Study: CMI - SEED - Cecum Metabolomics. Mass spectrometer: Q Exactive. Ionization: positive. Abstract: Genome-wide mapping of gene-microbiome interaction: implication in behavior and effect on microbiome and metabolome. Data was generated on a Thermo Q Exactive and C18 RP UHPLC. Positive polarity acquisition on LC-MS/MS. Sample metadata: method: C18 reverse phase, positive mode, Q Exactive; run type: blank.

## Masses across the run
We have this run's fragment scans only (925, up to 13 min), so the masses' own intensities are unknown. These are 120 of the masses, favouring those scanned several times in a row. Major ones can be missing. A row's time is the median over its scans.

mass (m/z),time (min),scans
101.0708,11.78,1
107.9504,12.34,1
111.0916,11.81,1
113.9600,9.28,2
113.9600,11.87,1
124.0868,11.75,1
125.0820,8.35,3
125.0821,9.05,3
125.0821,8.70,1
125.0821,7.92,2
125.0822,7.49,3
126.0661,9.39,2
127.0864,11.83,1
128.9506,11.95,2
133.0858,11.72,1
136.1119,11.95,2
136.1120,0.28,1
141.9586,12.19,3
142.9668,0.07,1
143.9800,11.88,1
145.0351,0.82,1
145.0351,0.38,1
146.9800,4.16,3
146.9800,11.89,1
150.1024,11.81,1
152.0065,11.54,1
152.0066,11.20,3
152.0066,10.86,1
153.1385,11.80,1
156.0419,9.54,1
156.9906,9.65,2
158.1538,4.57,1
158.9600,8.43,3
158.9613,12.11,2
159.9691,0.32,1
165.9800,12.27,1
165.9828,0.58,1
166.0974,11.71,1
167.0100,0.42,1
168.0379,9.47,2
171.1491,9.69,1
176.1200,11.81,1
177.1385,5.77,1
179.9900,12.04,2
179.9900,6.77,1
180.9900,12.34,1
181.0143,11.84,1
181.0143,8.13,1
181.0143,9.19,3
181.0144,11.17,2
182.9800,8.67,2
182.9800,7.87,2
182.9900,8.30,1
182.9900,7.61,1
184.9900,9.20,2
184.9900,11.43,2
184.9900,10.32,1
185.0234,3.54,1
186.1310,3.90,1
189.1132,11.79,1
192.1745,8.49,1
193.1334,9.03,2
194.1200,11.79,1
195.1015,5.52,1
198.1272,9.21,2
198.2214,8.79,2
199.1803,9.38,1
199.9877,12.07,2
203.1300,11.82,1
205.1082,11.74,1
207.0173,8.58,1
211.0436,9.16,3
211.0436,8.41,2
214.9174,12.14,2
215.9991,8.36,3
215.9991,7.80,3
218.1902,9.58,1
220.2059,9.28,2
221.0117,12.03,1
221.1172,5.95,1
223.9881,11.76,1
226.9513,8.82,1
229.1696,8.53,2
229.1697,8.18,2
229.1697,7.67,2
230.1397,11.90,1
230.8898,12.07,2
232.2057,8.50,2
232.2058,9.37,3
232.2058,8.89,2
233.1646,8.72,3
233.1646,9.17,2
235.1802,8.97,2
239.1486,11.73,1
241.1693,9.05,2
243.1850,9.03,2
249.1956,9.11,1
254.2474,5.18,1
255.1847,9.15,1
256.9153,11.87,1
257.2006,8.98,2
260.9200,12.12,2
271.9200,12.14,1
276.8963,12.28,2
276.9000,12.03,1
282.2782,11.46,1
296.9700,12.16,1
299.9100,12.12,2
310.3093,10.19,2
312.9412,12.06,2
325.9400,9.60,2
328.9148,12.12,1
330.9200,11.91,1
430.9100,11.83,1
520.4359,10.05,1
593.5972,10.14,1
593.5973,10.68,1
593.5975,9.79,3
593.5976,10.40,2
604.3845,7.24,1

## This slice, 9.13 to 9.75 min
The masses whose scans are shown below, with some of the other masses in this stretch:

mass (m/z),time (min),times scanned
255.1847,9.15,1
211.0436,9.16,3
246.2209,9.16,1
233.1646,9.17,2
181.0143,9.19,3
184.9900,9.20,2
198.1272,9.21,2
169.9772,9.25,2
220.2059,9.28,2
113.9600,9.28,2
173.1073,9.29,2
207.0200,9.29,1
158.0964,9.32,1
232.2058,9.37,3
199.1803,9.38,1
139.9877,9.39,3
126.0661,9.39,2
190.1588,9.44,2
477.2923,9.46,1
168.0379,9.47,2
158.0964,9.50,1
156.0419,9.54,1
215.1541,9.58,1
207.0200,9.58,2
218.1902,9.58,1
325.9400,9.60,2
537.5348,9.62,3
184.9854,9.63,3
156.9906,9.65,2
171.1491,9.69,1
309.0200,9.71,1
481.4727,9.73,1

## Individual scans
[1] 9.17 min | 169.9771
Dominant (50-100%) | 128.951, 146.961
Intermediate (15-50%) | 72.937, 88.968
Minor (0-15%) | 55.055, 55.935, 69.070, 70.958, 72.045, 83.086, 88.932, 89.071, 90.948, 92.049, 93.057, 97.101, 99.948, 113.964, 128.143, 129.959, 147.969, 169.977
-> Likely inorganic or metal-containing ion.

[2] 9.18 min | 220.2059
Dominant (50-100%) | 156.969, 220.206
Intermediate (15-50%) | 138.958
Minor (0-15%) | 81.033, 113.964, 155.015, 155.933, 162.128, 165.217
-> Likely inorganic or metal-containing ion.

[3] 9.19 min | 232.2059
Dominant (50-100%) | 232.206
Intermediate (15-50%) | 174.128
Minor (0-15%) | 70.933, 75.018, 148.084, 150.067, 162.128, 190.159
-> Ion C16H26N+, likely [M+H]+ of C16H25N; structure open.
Peak formulas, by exact mass: 162.128 C11H16N+ (C5H10 lost); 174.128 C12H16N+ (C4H10 lost); 190.159 C13H20N+ (C3H6 lost); 232.206 C16H26N+ precursor

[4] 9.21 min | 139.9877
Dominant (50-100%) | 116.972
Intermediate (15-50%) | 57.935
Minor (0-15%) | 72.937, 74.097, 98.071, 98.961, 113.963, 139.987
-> Probably not a sample metabolite as such: nickel adduct ion, NiC4H6N2+.

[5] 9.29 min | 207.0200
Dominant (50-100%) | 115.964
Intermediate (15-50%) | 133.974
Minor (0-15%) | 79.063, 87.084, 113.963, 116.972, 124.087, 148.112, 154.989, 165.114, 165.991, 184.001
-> Likely inorganic or metal-containing ion. A better scan would help confirm this.

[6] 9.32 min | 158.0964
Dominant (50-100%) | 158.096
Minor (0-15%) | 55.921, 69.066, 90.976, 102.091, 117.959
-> Likely inorganic or metal-containing ion. A better scan would help confirm this.

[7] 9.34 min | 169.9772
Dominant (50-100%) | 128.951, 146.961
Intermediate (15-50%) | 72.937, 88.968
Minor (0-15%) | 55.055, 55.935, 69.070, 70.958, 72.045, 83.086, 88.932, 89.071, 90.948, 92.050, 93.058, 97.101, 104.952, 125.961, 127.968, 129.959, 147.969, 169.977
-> Likely inorganic or metal-containing ion.

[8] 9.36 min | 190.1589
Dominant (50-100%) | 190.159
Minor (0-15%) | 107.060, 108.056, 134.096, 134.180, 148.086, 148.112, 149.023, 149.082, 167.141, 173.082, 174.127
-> Ion formula C13H20N+; adduct and structure open.

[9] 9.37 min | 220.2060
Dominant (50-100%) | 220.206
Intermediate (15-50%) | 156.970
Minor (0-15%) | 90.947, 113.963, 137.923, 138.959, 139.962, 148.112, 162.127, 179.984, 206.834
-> Likely inorganic or metal-containing ion.

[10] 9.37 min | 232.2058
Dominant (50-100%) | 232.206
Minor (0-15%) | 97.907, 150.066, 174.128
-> Ion C16H26N+, likely [M+H]+ of C16H25N; structure open.

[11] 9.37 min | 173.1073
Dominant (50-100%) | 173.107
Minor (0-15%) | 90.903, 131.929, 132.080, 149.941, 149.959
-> Best ion formula, uncertain: C11H13N2+. A better scan would help confirm this.

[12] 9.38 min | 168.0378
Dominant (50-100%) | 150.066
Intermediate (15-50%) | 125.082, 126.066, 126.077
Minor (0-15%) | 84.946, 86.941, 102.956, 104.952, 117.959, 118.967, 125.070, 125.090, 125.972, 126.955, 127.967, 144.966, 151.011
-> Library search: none. No formula scored well.

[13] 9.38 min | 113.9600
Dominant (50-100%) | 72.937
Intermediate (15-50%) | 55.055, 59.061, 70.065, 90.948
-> Likely inorganic or metal-containing ion.

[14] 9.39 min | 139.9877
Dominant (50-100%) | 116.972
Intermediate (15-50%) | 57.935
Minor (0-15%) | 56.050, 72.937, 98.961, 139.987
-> Likely inorganic or metal-containing ion. A better scan would help confirm this.

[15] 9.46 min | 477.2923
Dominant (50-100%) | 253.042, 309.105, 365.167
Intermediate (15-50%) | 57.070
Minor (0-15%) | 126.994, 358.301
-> Best ion formula, uncertain: C28H43FO3P+.
Peak formulas, by exact mass: 57.070 C4H9+; 309.105 C16H19FO3P+ (C12H24 lost); 365.167 C20H27FO3P+ (C8H16 lost)
Ranked candidates for C28H42FO3P [M+H]+: CC(C)(C)c1ccc(OP(=O)(F)Oc2ccc(C(C)(C)C)cc2C(C)(C)C)c(C(C)(C)C)c1, p=0.49; none of these, p=0.51

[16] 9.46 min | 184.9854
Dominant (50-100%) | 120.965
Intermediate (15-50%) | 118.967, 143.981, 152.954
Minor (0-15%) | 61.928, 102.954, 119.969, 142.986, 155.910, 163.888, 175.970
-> Likely inorganic or metal-containing ion.

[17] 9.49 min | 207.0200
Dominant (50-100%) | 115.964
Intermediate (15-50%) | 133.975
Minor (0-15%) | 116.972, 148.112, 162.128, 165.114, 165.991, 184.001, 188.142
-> Likely inorganic or metal-containing ion. A better scan would help confirm this.

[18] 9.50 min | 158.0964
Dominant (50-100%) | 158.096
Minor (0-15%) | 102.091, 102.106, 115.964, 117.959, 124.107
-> Likely inorganic or metal-containing ion. A better scan would help confirm this.

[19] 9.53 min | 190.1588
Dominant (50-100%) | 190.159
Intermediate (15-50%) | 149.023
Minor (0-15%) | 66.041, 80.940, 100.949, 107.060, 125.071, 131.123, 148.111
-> Ion formula C13H20N+; adduct and structure open. A better scan would help confirm this.

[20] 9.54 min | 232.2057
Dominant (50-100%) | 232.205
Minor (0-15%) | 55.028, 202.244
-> Ion formula C16H26N+; adduct and structure open. A better scan would help confirm this.

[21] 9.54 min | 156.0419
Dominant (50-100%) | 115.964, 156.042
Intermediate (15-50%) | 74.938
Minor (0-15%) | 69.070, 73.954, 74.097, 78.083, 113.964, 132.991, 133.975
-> Likely inorganic or metal-containing ion.

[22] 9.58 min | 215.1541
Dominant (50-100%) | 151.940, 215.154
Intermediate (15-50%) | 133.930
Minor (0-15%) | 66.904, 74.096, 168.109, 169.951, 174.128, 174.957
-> Best ion formula, uncertain: C14H19N2+. Another ion of the same compound would help confirm this.

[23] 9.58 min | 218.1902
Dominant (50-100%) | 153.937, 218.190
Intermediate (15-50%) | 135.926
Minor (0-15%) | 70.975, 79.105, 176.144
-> Best ion formula, uncertain: C15H24N+. A better scan would help confirm this.

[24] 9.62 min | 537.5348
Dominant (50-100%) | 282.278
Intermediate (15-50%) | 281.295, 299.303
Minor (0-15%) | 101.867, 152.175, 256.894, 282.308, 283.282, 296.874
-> Tentatively N-[2-(hexadecanoylamino)ethyl]hexadecanamide, CCCCCCCCCCCCCCCC(=O)NCCNC(=O)CCCCCCCCCCCCCCC or a related isomer (C34H68N2O2, [M+H]+). Likely class: Fatty Acyls. A better scan would help confirm this.
Peak formulas, by exact mass: 281.295 C18H37N2+; 282.278 C18H36NO+

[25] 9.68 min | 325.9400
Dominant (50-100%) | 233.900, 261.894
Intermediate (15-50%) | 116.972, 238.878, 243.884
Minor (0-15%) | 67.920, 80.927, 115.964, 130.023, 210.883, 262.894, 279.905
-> Likely inorganic or metal-containing ion.

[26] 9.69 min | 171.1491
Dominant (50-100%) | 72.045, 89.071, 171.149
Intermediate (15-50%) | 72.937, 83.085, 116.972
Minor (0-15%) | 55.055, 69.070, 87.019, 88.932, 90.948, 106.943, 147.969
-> Tentatively 3-Cyclohexyl-1,1-dimethylurea, CN(C)C(=O)NC1CCCCC1 (C9H18N2O, [M+H]+).
Peak formulas, by exact mass: 55.055 C4H7+ (C5H12N2O lost); 69.070 C5H9+ (C4H10N2O lost); 72.045 C3H6NO+ (C6H13N lost); 83.085 C6H11+ (C3H8N2O lost); 89.071 C3H9N2O+ (C6H10 lost); 171.149 C9H19N2O+ precursor
Ranked candidates for C9H18N2O [M+H]+: 3-Cyclohexyl-1,1-dimethylurea, CN(C)C(=O)NC1CCCCC1, p=0.58; none of these, p=0.42

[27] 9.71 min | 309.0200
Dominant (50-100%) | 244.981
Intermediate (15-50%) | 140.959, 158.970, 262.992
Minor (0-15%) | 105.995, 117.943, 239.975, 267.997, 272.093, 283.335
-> Likely inorganic or metal-containing ion.

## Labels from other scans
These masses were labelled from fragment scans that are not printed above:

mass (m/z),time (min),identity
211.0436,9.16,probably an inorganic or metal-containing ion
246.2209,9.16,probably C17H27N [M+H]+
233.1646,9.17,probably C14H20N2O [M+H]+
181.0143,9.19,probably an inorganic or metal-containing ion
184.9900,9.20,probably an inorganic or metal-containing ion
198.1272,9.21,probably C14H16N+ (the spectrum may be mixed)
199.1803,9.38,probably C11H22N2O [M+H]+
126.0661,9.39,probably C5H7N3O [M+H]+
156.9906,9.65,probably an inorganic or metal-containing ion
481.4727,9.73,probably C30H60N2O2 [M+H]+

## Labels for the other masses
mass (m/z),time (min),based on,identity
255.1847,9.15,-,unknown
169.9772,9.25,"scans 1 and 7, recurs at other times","probably an inorganic or metal-containing ion (perhaps background, or a peak's tail)"
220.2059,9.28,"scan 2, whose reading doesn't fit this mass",unknown
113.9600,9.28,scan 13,probably an inorganic or metal-containing ion
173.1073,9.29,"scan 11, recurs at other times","tentatively C11H13N2+ (perhaps background, or a peak's tail)"
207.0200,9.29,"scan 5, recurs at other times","probably an inorganic or metal-containing ion (perhaps background, or a peak's tail)"
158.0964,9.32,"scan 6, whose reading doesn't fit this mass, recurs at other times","unknown (perhaps background, or a peak's tail)"
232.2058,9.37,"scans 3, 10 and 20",probably C16H25N [M+H]+
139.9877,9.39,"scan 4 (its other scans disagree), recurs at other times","probably a nickel adduct ion (perhaps background, or a peak's tail)"
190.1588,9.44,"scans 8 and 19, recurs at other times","probably C13H20N+ (perhaps background, or a peak's tail)"
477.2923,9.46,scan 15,tentatively C28H43FO3P+
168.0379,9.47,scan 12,unknown
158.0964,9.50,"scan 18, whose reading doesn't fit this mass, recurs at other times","unknown (perhaps background, or a peak's tail)"
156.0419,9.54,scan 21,probably an inorganic or metal-containing ion
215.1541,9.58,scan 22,tentatively C14H19N2+
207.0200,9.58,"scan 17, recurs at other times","probably an inorganic or metal-containing ion (perhaps background, or a peak's tail)"
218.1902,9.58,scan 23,tentatively C15H24N+
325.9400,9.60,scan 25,probably an inorganic or metal-containing ion
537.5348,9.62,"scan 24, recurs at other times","tentatively N-[2-(hexadecanoylamino)ethyl]hexadecanamide or an isomer, C34H68N2O2 [M+H]+, usually a lab contaminant (perhaps background, or a peak's tail)"
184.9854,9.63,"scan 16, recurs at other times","probably an inorganic or metal-containing ion (perhaps background, or a peak's tail)"
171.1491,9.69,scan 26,"tentatively 3-Cyclohexyl-1,1-dimethylurea, C9H18N2O [M+H]+"
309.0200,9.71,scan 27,probably an inorganic or metal-containing ion